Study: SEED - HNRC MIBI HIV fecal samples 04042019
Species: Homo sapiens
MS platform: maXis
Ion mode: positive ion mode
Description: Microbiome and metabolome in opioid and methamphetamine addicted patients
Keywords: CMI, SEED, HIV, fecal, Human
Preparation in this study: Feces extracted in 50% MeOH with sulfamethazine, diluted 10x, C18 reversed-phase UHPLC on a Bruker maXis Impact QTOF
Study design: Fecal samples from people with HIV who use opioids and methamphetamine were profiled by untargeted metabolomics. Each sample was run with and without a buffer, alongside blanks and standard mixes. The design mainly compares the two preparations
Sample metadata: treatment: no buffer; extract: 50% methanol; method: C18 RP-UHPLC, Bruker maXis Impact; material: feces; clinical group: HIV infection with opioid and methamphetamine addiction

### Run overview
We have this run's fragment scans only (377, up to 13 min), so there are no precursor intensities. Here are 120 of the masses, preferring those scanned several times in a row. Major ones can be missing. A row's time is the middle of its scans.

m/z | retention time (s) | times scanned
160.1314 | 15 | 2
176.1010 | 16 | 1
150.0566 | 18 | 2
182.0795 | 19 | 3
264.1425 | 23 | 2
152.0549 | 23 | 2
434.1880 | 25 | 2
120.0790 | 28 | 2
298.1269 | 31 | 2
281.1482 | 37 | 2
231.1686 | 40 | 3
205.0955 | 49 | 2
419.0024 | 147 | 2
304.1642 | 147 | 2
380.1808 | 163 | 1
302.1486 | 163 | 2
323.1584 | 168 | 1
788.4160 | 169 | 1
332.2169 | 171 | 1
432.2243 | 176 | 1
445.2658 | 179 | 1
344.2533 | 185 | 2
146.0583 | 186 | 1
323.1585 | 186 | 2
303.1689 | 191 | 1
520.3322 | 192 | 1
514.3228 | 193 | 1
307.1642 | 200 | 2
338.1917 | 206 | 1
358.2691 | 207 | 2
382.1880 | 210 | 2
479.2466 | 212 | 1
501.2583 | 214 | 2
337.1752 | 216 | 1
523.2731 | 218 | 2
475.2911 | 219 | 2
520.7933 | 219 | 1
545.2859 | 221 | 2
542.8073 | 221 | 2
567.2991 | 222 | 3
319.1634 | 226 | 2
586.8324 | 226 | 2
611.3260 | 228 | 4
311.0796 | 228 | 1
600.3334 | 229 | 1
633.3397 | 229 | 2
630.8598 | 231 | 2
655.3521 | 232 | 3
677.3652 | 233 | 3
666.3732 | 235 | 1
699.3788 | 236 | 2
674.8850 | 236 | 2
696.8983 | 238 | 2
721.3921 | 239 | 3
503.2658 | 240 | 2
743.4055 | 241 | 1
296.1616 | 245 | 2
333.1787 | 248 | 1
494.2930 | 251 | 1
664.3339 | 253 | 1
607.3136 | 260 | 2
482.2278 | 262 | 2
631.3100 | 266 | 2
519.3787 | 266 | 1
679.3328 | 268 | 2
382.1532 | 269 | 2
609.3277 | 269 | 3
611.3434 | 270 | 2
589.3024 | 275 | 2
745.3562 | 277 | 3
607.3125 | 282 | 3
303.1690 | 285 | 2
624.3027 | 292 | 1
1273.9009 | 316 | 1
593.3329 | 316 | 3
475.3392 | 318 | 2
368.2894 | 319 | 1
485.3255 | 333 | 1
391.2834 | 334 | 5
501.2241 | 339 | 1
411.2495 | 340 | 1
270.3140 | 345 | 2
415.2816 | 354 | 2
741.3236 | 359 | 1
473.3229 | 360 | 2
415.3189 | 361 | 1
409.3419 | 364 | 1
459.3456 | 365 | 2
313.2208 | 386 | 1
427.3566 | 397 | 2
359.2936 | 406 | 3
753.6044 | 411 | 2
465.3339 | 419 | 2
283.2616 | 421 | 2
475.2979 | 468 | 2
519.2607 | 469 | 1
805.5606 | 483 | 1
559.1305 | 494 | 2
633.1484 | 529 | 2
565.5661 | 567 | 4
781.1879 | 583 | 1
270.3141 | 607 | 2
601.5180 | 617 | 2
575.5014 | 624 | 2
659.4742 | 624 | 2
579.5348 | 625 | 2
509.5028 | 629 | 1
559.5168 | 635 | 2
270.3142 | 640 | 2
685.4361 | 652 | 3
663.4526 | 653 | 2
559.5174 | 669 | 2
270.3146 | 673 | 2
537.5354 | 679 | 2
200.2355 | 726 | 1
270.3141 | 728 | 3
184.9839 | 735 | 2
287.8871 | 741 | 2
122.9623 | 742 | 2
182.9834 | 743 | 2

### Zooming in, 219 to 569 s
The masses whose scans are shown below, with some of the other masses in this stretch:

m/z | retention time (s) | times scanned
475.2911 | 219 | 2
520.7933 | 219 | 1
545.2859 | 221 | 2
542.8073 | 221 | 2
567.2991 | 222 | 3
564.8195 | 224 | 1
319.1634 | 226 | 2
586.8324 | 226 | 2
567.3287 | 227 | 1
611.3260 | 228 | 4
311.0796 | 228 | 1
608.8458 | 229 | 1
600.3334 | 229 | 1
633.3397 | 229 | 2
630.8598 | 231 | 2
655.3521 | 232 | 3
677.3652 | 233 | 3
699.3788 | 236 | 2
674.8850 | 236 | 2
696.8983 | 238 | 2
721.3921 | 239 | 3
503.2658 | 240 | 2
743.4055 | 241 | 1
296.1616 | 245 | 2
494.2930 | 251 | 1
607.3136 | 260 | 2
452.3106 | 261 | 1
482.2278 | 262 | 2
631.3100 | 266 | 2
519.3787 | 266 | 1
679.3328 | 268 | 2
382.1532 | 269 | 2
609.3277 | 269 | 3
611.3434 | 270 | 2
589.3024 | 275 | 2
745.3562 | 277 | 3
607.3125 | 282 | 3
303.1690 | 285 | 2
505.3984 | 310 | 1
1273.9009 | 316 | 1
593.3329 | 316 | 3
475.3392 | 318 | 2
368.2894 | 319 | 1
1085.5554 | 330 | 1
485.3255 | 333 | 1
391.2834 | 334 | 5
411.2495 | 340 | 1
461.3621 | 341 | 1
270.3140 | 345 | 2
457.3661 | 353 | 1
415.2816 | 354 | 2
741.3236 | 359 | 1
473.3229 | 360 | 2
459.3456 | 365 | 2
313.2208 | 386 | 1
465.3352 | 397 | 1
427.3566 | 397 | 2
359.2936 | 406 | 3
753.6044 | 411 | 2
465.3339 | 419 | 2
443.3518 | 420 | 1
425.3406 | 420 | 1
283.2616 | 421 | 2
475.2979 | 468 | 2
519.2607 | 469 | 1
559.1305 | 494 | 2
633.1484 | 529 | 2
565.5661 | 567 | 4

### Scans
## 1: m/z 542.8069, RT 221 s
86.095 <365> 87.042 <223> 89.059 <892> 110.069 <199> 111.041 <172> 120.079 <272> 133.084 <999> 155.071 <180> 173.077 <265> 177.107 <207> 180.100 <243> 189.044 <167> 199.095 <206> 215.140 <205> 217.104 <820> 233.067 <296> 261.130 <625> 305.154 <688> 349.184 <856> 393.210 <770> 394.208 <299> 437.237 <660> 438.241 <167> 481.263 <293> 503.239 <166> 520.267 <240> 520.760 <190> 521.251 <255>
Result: By mass alone: 120.079 C8H10N+, 89.059 C4H9O2+, 87.042 C4H7O2+, 86.095 C5H12N+.

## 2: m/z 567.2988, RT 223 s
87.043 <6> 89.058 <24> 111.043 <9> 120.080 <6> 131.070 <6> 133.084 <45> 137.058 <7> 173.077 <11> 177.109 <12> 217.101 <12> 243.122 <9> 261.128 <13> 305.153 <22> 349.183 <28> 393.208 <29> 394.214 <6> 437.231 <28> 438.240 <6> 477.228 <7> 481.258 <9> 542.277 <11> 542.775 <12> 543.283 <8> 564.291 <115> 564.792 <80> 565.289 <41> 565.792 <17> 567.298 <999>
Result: By mass alone: 120.080 C8H10N+, 89.058 C4H9O2+, 87.043 C4H7O2+.

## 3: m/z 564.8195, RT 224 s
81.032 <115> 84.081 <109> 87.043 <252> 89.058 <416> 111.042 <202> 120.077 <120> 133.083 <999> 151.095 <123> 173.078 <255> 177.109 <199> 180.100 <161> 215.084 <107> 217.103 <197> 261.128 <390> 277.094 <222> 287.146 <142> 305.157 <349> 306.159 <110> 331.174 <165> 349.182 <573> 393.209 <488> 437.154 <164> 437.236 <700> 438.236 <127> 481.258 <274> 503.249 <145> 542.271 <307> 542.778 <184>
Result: By mass alone: 89.058 C4H9O2+, 87.043 C4H7O2+, 84.081 C5H10N+.

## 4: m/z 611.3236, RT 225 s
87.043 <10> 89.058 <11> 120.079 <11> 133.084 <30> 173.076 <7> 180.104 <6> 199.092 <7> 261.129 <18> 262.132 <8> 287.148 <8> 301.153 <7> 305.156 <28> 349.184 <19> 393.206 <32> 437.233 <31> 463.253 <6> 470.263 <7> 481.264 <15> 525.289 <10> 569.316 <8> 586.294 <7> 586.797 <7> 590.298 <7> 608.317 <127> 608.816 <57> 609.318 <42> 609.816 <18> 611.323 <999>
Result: By mass alone: 120.079 C8H10N+, 89.058 C4H9O2+, 87.043 C4H7O2+.

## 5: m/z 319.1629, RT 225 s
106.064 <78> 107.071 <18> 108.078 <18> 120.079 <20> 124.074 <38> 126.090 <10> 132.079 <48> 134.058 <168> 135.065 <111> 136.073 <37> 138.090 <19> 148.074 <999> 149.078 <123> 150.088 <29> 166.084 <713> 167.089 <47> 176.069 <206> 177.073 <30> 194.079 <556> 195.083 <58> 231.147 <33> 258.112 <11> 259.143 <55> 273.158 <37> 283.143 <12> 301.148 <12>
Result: Likely formula C17H22N2O4 ([M+H]+, ion C17H23N2O4+).
Annotated peaks:
  m/z 106.064 C7H8N+
  m/z 132.079 C9H10N+ (loss of C8H13NO4)
  m/z 134.058 C8H8NO+ (loss of C9H15NO3)
  m/z 135.065 C5H11O4+ (loss of C12H12N2)
  m/z 148.074 C9H10NO+ (loss of C8H13NO3)
  m/z 166.084 C9H12NO2+ (loss of C8H11NO2)
  m/z 176.069 C10H10NO2+ (loss of C7H13NO2)
  m/z 194.079 C10H12NO3+ (loss of C7H11NO)
  m/z 259.143 C15H19N2O2+ (loss of C2H4O2)

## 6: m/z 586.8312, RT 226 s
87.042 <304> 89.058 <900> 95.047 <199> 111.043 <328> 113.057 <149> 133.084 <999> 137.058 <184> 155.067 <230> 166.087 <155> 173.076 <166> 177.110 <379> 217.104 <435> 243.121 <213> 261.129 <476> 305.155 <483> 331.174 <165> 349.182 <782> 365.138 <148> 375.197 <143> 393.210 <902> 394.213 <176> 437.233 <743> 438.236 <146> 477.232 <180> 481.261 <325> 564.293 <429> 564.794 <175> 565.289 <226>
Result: By mass alone: 89.058 C4H9O2+, 87.042 C4H7O2+.

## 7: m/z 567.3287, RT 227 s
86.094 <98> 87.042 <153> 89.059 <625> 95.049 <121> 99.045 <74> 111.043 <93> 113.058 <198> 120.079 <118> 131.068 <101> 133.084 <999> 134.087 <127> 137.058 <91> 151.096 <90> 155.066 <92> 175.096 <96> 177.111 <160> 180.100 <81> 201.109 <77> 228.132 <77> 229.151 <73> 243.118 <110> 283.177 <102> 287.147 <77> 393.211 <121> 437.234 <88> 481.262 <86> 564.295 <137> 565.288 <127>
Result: By mass alone: 120.079 C8H10N+, 89.059 C4H9O2+.

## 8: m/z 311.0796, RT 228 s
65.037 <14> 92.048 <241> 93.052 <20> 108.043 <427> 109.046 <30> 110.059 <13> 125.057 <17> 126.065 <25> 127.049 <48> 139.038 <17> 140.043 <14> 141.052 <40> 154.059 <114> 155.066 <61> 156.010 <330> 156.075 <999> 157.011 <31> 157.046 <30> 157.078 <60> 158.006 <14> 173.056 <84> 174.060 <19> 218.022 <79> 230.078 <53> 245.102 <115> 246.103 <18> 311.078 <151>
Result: Likely Sulfadimethoxine, COc1cc(NS(=O)(=O)c2ccc(N)cc2)nc(OC)n1 (C12H14N4O4S, [M+H]+). Class: Benzene and substituted derivatives.
Annotated peaks:
  m/z 92.048 C6H6N+ (*c1ccc(N)cc1)
  m/z 108.043 C6H6NO+
  m/z 127.049 C5H7N2O2+ (loss of C7H8N2O2S)
  m/z 154.059 C6H8N3O2+ (*Nc1cc(OC)nc(OC)n1)
  m/z 156.010 C6H6NO2S+ (*S(=O)(=O)c1ccc(N)cc1)
  m/z 156.075 C6H10N3O2+ (*Nc1cc(OC)nc(OC)n1)
  m/z 218.022 C6H8N3O4S+ (*S(=O)(=O)Nc1cc(OC)nc(OC)n1)
  m/z 245.102 C12H13N4O2+ (loss of H2O2S)
  m/z 311.078 C12H15N4O4S+ precursor
Possible structures for C12H14N4O4S [M+H]+ (probability):
  Sulfadimethoxine, COc1cc(NS(=O)(=O)c2ccc(N)cc2)nc(OC)n1 (0.79)
  sulphamoprine, COc1cc(OC)nc(NS(=O)(=O)c2ccc(N)cc2)n1 (0.09)
  Sulfadoxine, COc1ncnc(NS(=O)(=O)c2ccc(N)cc2)c1OC (0.05)
  other (0.07)

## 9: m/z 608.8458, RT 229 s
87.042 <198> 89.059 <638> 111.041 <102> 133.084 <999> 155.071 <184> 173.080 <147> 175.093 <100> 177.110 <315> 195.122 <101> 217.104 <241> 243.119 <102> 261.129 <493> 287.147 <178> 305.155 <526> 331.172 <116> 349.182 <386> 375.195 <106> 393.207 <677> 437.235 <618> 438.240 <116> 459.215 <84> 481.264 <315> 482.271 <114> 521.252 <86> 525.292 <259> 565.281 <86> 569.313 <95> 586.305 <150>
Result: By mass alone: 89.059 C4H9O2+, 87.042 C4H7O2+.

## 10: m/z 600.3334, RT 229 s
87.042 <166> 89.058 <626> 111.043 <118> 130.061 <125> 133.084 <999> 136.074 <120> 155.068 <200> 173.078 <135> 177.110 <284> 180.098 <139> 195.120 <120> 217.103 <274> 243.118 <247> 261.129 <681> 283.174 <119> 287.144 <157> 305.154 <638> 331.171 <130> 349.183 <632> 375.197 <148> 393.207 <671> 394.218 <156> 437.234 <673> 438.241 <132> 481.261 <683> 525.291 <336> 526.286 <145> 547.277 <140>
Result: By mass alone: 89.058 C4H9O2+, 87.042 C4H7O2+.

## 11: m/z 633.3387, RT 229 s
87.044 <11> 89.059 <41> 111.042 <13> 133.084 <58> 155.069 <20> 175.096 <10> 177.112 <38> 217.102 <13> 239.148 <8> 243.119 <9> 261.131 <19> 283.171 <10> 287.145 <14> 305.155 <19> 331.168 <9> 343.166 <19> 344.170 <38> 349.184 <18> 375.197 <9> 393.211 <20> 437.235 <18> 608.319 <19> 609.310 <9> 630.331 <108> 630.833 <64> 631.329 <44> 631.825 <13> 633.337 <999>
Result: By mass alone: 89.059 C4H9O2+, 87.044 C4H7O2+.

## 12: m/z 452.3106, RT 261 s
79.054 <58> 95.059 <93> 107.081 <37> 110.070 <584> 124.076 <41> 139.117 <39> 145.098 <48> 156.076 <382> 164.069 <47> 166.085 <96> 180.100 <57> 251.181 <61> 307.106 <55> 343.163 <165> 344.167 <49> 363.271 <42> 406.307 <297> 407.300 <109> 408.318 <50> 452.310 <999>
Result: Likely formula C24H41N3O5 ([M+H]+, ion C24H42N3O5+). Class: Carboxylic acids and derivatives.
Annotated peaks:
  m/z 79.054 C6H7+
  m/z 95.059 C5H7N2+
  m/z 107.081 C3H11N2O2+
  m/z 110.070 C5H8N3+
  m/z 124.076 C7H10NO+
  m/z 156.076 C6H10N3O2+
  m/z 164.069 C9H10NO2+
  m/z 166.085 C9H12NO2+
  m/z 180.100 C10H14NO2+
  m/z 408.318 C23H42N3O3+ (loss of CO2)
  m/z 452.310 C24H42N3O5+ precursor
Possible structures for C24H41N3O5 [M+H]+ (probability):
  O=C(O)CCCCCCCCCCCCCCCCC(=O)NC(Cc1cnc[nH]1)C(=O)O (in silico) (0.12)
  O=C(CCCCCCCC1OC1CCCCCCCCO)NC(Cc1cnc[nH]1)C(=O)O (in silico) (0.04)
  other (0.84)

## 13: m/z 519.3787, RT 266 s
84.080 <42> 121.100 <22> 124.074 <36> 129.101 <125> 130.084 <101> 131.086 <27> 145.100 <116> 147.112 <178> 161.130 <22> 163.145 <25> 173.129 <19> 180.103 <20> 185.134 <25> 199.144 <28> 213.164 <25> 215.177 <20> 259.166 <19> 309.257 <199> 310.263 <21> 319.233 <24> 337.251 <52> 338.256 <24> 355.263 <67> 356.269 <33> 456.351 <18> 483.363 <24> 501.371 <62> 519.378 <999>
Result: Likely formula C30H50N2O5 ([M+H]+, ion C30H51N2O5+). Class: Steroids and steroid derivatives.
Annotated peaks:
  m/z 84.080 C5H10N+
  m/z 121.100 C9H13+
  m/z 124.074 C7H10NO+
  m/z 129.101 C6H13N2O+
  m/z 130.084 C6H12NO2+
  m/z 145.100 C11H13+
  m/z 147.112 C6H15N2O2+
  m/z 161.130 C12H17+
  m/z 215.177 C16H23+
  m/z 259.166 C17H23O2+
  m/z 309.257 C23H33+
  m/z 319.233 C19H31N2O2+
  m/z 519.378 C30H51N2O5+ precursor
Possible structures for C30H50N2O5 [M+H]+ (probability):
  CC(CCC(=O)NC(CCCCN)C(=O)O)C1CCC2C3CCC4CC(O)CCC4(C)C3CC(=O)C12C (in silico) (0.08)
  CC(CCC(=O)NC(CCCCN)C(=O)O)C12CCC3C4C(O)CC5CC(O)CCC5(C)C4CCC31C2 (0.07)
  CC(=CCC(=O)NC(CCCCN)C(=O)O)C1CCC2C3C(O)CC4CC(O)CCC4(C)C3CCC12C (in silico) (0.03)
  other (0.82)

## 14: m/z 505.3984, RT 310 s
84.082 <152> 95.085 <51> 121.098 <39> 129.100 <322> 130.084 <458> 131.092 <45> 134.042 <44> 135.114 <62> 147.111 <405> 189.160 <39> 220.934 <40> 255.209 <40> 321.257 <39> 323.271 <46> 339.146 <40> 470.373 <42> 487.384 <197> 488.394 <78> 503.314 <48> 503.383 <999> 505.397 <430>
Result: Likely formula C30H52N2O4 ([M+H]+, ion C30H53N2O4+). Class: Steroids and steroid derivatives.
Annotated peaks:
  m/z 95.085 C7H11+
  m/z 129.100 C6H13N2O+
  m/z 130.084 C6H12NO2+
  m/z 135.114 C10H15+
  m/z 147.111 C6H15N2O2+
  m/z 487.384 C30H51N2O3+ (loss of H2O)
  m/z 505.397 C30H53N2O4+ precursor
Possible structures for C30H52N2O4 [M+H]+ (probability):
  N-epsilon-Lithocholyllysine, CC(CCC(=O)NCCCCC(N)C(=O)O)C1CCC2C3CCC4CC(O)CCC4(C)C3CCC12C (0.09)
  CC(CCC(=O)NC(CCCCN)C(=O)O)C1CCC2C3CCC4CC(O)CCC4(C)C3CCC12C (in silico) (0.07)
  CC(CCC(=O)NC(CCCCN)C(=O)O)C1CCC2C3C(O)CC4CCCCC4(C)C3CCC12C (in silico) (0.04)
  other (0.80)

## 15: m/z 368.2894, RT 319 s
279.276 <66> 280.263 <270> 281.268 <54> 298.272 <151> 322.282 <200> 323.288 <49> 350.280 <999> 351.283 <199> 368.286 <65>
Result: Likely formula C20H37N3O3 ([M+H]+, ion C20H38N3O3+).

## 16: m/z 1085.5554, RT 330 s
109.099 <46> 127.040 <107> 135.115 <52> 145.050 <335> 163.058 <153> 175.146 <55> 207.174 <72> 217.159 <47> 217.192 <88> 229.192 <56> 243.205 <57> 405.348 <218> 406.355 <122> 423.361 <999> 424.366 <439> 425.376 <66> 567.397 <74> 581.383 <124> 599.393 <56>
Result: Tentatively CC1=C(O)C(=O)CC(OC2CC(C)(C)CC3C4=CCC5C6(C)CCC(OC7OC(C(=O)O)C(O)C(O)C7OC7OC(CO)C(O)C(O)C7OC7OC(CO)C(O)C(O)C7O)C(C)(CO)C6CCC5(C)C4(C)CCC23C)O1 or a related isomer (C54H84O22, [M+H]+). Class: Prenol lipids.
Annotated peaks:
  m/z 109.099 C8H13+
  m/z 135.115 C10H15+
  m/z 163.058 C6H11O5+
  m/z 175.146 C13H19+
  m/z 207.174 C14H23O+
  m/z 217.192 C16H25+
  m/z 229.192 C17H25+
  m/z 405.348 C30H45+
  m/z 423.361 C30H47O+
  m/z 425.376 C30H49O+

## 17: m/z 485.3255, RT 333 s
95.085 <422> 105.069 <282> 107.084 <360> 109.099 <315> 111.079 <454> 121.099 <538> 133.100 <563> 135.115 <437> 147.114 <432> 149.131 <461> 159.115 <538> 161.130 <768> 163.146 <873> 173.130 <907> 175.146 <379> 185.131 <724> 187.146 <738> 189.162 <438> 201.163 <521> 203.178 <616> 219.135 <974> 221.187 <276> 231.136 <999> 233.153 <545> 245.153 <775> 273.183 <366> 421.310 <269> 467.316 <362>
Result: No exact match. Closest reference: a known compound, C=C(C)C1CCC2(C(=O)O)CCC3(C)C(CCC4C5(C)CCC(=O)C(C)(C)C5C(O)CC43C)C12 ([M+H]+ 471.3469), shifted by +13.9793 (+O -H2). Ion C30H45O5+, neutral C30H44O5. The formula is firmer than the structure.
Annotated peaks:
  m/z 95.085 C7H11+
  m/z 105.069 C8H9+
  m/z 107.084 C8H11+
  m/z 109.099 C8H13+
  m/z 121.099 C9H13+
  m/z 133.100 C10H13+
  m/z 135.115 C10H15+
  m/z 147.114 C11H15+
  m/z 149.131 C11H17+
  m/z 159.115 C12H15+
  m/z 161.130 C12H17+
  m/z 163.146 C12H19+
  m/z 173.130 C13H17+
  m/z 175.146 C13H19+
  m/z 185.131 C14H17+
  m/z 187.146 C14H19+
  m/z 189.162 C14H21+
  m/z 201.163 C15H21+
  m/z 203.178 C15H23+
  m/z 219.135 C14H19O2+
  m/z 231.136 C15H19O2+
  m/z 233.153 C15H21O2+
  m/z 245.153 C16H21O2+

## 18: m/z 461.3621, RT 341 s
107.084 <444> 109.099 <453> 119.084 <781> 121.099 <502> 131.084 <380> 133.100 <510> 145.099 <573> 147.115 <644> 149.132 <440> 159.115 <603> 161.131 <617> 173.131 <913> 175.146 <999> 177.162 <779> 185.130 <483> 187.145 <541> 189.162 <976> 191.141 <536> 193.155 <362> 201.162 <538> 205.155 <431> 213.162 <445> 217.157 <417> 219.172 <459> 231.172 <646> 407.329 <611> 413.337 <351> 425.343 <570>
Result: Likely formula C29H48O4 ([M+H]+, ion C29H49O4+).
Annotated peaks:
  m/z 107.084 C8H11+
  m/z 109.099 C8H13+
  m/z 119.084 C9H11+
  m/z 121.099 C9H13+
  m/z 131.084 C10H11+
  m/z 133.100 C10H13+
  m/z 145.099 C11H13+
  m/z 147.115 C11H15+
  m/z 159.115 C12H15+
  m/z 161.131 C12H17+
  m/z 173.131 C13H17+
  m/z 175.146 C13H19+
  m/z 177.162 C13H21+
  m/z 185.130 C14H17+
  m/z 187.145 C14H19+
  m/z 189.162 C14H21+
  m/z 191.141 C13H19O+
  m/z 193.155 C13H21O+
  m/z 201.162 C15H21+
  m/z 205.155 C14H21O+
  m/z 213.162 C16H21+
  m/z 217.157 C15H21O+
  m/z 219.172 C15H23O+
  m/z 231.172 C16H23O+
  m/z 407.329 C29H43O+ (loss of 3 H2O)
  m/z 413.337 C28H45O2+ (loss of CH4O2)

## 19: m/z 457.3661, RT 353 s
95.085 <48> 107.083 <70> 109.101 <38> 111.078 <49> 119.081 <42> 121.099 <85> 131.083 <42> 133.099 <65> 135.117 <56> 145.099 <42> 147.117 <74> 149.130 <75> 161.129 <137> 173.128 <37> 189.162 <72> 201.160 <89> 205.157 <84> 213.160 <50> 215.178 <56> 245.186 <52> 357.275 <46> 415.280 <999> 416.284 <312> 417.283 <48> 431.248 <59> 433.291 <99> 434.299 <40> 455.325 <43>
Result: Ion formula C30H49O3+; adduct and structure open. This scan alone may not settle the call. Much of the strong signal is not assigned to this ion.

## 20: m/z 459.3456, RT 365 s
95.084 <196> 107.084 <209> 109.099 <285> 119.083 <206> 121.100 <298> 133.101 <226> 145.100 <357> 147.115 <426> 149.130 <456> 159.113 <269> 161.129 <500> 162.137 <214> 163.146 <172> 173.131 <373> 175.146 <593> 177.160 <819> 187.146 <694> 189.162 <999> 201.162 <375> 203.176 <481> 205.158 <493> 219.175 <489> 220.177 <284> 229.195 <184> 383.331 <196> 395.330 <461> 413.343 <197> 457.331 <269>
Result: Likely formula C29H46O4 ([M+H]+, ion C29H47O4+). Class: Prenol lipids.
Annotated peaks:
  m/z 95.084 C7H11+
  m/z 107.084 C8H11+
  m/z 109.099 C8H13+
  m/z 121.100 C9H13+
  m/z 133.101 C10H13+
  m/z 145.100 C11H13+
  m/z 147.115 C11H15+
  m/z 149.130 C11H17+
  m/z 161.129 C12H17+
  m/z 163.146 C12H19+
  m/z 173.131 C13H17+
  m/z 175.146 C13H19+
  m/z 177.160 C13H21+
  m/z 187.146 C14H19+
  m/z 189.162 C14H21+
  m/z 201.162 C15H21+
  m/z 203.176 C15H23+
  m/z 205.158 C14H21O+
  m/z 229.195 C17H25+
  m/z 395.330 C28H43O+ (loss of CH2O2 + H2O)

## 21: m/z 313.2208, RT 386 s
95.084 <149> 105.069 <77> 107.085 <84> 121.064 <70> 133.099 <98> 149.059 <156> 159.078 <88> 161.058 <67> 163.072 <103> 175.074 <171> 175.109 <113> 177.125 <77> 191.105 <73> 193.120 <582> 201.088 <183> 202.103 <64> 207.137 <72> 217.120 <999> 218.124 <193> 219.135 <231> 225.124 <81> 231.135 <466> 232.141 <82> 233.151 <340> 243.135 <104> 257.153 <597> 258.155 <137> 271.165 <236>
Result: By mass alone: 107.085 C8H11+, 105.069 C8H9+, 95.084 C7H11+.

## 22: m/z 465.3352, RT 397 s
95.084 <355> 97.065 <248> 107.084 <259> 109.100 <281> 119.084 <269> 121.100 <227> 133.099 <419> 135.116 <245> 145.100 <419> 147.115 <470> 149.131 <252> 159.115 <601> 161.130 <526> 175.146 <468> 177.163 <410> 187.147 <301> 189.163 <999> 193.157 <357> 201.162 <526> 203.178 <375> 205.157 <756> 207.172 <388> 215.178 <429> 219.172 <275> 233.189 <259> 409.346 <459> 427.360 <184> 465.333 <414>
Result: Likely formula C29H46O3 ([M+Na]+, ion C29H46NaO3+).
Annotated peaks:
  m/z 95.084 C7H11+
  m/z 97.065 C6H9O+
  m/z 107.084 C8H11+
  m/z 109.100 C8H13+
  m/z 119.084 C9H11+
  m/z 121.100 C9H13+
  m/z 133.099 C10H13+
  m/z 135.116 C10H15+
  m/z 145.100 C11H13+
  m/z 147.115 C11H15+
  m/z 149.131 C11H17+
  m/z 159.115 C12H15+
  m/z 161.130 C12H17+
  m/z 175.146 C13H19+
  m/z 177.163 C13H21+
  m/z 187.147 C14H19+
  m/z 189.163 C14H21+
  m/z 193.157 C13H21O+
  m/z 201.162 C15H21+
  m/z 203.178 C15H23+
  m/z 205.157 C14H21O+
  m/z 207.172 C14H23O+
  m/z 215.178 C16H23+
  m/z 219.172 C15H23O+
  m/z 233.189 C16H25O+
  m/z 465.333 C29H46NaO3+ precursor

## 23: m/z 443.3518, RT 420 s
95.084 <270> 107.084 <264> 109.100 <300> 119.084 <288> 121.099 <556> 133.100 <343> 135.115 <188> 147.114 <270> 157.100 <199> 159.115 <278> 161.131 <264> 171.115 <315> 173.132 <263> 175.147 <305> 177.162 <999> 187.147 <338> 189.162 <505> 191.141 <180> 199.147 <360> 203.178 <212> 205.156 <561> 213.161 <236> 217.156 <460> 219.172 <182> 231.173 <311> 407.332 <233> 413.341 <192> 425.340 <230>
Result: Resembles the [M+H-H2O]+ spectrum of Arjungenin (CC1(C)CCC2(C(=O)O)CCC3(C)C(=CCC4C5(C)CC(O)C(O)C(C)(CO)C5CCC43C)C2C1O, m/z 487.3418); the precursor differs by -CO2. That gives C29H47O3+. The link is tentative.
Annotated peaks:
  m/z 95.084 C7H11+
  m/z 107.084 C8H11+
  m/z 109.100 C8H13+
  m/z 119.084 C9H11+
  m/z 121.099 C9H13+
  m/z 133.100 C10H13+
  m/z 135.115 C10H15+
  m/z 147.114 C11H15+
  m/z 157.100 C12H13+
  m/z 159.115 C12H15+
  m/z 161.131 C12H17+
  m/z 171.115 C13H15+
  m/z 173.132 C13H17+
  m/z 175.147 C13H19+
  m/z 177.162 C13H21+
  m/z 187.147 C14H19+
  m/z 189.162 C14H21+
  m/z 191.141 C13H19O+
  m/z 199.147 C15H19+
  m/z 205.156 C14H21O+
  m/z 217.156 C15H21O+
  m/z 425.340 C29H45O2+ (loss of H2O)

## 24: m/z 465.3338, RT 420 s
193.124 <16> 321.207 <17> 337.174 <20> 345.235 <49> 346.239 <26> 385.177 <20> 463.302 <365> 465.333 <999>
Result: Best ion formula, uncertain: C29H46NaO3+. Another ion of the same compound would help confirm this.

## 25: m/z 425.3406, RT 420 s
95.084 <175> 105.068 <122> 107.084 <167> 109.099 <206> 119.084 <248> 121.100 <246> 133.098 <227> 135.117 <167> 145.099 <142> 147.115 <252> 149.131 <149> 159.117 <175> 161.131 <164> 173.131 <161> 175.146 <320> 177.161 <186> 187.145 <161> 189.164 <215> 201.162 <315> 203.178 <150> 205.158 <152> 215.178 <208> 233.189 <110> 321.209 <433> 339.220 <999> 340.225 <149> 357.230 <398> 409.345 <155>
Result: Best ion formula, uncertain: C29H45O2+.
Annotated peaks:
  m/z 95.084 C7H11+
  m/z 105.068 C8H9+
  m/z 107.084 C8H11+
  m/z 109.099 C8H13+
  m/z 119.084 C9H11+
  m/z 121.100 C9H13+
  m/z 145.099 C11H13+
  m/z 147.115 C11H15+
  m/z 149.131 C11H17+
  m/z 161.131 C12H17+
  m/z 173.131 C13H17+
  m/z 175.146 C13H19+
  m/z 177.161 C13H21+
  m/z 187.145 C14H19+
  m/z 201.162 C15H21+
  m/z 203.178 C15H23+
  m/z 205.158 C14H21O+
  m/z 215.178 C16H23+
  m/z 233.189 C16H25O+ (loss of C13H20O)

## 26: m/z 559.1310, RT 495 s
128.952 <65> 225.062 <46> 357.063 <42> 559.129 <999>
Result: Likely siloxane background ion. This scan alone may not settle the call.

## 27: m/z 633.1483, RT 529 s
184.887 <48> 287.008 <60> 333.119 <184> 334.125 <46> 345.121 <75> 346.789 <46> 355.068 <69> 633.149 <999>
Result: Likely siloxane background ion. This scan alone may not settle the call.

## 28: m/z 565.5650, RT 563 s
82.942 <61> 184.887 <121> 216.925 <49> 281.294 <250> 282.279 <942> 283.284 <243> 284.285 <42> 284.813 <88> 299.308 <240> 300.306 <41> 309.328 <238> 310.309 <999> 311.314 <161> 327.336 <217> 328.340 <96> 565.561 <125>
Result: [M+H]+ of C36H72N2O2; probably N-[2-(hexadecanoylamino)ethyl]octadecanamide, CCCCCCCCCCCCCCCCCC(=O)NCCNC(=O)CCCCCCCCCCCCCCC or a near isomer. Class: Fatty Acyls.
Annotated peaks:
  m/z 281.294 C18H37N2+
  m/z 282.279 C18H36NO+
  m/z 310.309 C20H40NO+
  m/z 327.336 C20H43N2O+
  m/z 565.561 C36H73N2O2+ precursor

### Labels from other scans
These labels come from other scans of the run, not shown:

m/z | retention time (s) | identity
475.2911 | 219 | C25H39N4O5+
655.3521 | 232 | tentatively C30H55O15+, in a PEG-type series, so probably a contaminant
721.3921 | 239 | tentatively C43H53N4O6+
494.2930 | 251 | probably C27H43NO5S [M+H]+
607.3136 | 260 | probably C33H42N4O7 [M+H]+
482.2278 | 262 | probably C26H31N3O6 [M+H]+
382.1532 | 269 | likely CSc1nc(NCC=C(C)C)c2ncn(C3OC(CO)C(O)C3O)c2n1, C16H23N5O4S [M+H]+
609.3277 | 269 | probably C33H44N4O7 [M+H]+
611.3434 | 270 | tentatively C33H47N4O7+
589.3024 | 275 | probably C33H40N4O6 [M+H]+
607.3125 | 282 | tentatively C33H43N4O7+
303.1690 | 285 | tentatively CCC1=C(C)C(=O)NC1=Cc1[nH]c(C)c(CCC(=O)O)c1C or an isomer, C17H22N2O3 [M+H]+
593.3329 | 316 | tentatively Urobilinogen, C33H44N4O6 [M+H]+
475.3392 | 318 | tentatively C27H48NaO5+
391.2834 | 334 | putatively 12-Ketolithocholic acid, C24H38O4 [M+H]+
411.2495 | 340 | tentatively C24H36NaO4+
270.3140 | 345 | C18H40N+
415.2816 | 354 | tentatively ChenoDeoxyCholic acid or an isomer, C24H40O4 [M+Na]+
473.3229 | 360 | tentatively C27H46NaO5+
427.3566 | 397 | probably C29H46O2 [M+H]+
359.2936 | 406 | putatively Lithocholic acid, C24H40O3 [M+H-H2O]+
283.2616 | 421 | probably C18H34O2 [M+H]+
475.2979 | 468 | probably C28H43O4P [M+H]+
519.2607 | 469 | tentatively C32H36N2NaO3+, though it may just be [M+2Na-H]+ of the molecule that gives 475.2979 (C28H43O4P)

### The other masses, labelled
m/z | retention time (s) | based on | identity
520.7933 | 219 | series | likely an ethoxylated polymer, in a series with steps of C2H4O
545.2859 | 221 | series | likely an ethoxylated polymer, in a series with steps of C2H4O
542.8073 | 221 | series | likely an ethoxylated polymer, in a series with steps of C2H4O
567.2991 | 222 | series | likely an ethoxylated polymer, in a series with steps of C2H4O
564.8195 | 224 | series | likely an ethoxylated polymer, in a series with steps of C2H4O
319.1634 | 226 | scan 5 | probably C17H22N2O4 [M+H]+
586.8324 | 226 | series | likely an ethoxylated polymer, in a series with steps of C2H4O
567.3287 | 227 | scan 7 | unknown
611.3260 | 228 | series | likely an ethoxylated polymer, in a series with steps of C2H4O
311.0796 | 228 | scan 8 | likely Sulfadimethoxine, C12H14N4O4S [M+H]+, often an added standard
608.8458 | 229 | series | likely an ethoxylated polymer, in a series with steps of C2H4O
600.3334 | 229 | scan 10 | unknown
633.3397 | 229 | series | likely an ethoxylated polymer, in a series with steps of C2H4O
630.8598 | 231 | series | likely an ethoxylated polymer, in a series with steps of C2H4O
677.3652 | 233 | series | likely an ethoxylated polymer, in a series with steps of C2H4O
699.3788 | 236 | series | likely an ethoxylated polymer, in a series with steps of C2H4O
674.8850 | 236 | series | likely an ethoxylated polymer, in a series with steps of C2H4O
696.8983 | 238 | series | likely an ethoxylated polymer, in a series with steps of C2H4O
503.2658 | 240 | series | likely an ethoxylated polymer, in a series with steps of C2H4O
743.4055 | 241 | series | likely an ethoxylated polymer, in a series with steps of C2H4O
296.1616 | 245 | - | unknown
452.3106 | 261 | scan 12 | probably C24H41N3O5 [M+H]+
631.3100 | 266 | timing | probably [M+Na]+ of the molecule that gives 609.3277 (C33H44N4O7)
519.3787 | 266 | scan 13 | probably C30H50N2O5 [M+H]+
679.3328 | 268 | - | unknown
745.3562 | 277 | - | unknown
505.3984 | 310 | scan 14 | probably C30H52N2O4 [M+H]+
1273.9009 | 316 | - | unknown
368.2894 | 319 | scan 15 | probably C20H37N3O3 [M+H]+
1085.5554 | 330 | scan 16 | tentatively CC1=C(O)C(=O)CC(OC2CC(C)(C)CC3C4=CCC5C6(C)CCC(OC7OC(C(=O)O)C(O)C(O)C7OC7OC(CO)C(O)C(O)C7OC7OC(CO)C(O)C(O)C7O)C(C)(CO)C6CCC5(C)C4(C)CCC23C)O1 or an isomer, C54H84O22 [M+H]+
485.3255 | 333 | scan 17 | probably C30H44O5 [M+H]+
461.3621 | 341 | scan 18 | probably C29H48O4 [M+H]+
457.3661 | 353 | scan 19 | probably C30H49O3+ (the spectrum may be mixed)
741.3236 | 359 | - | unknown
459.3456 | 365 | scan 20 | probably C29H46O4 [M+H]+
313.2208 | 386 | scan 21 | unknown
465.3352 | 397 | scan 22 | probably C29H46O3 [M+Na]+
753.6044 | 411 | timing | probably [2M+H]+ of the molecule that gives 359.2936 (putatively Lithocholic acid)
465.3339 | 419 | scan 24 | tentatively C29H46NaO3+
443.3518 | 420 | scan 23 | C29H47O3+
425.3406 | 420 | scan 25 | tentatively C29H45O2+
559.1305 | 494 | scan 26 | probably a siloxane background ion
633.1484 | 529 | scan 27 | probably a siloxane background ion
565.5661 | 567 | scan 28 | likely N-[2-(hexadecanoylamino)ethyl]octadecanamide or an isomer, C36H72N2O2 [M+H]+, usually a lab contaminant

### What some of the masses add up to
- At 269 s, 2 masses probably come from one molecule, C33H44N4O7: 609.3277 [M+H]+ and 631.3100 [M+Na]+.
- At 406 s, 2 masses probably come from one molecule, putatively Lithocholic acid (C24H40O3): 359.2936 [M+H-H2O]+ and 753.6044 [2M+H]+.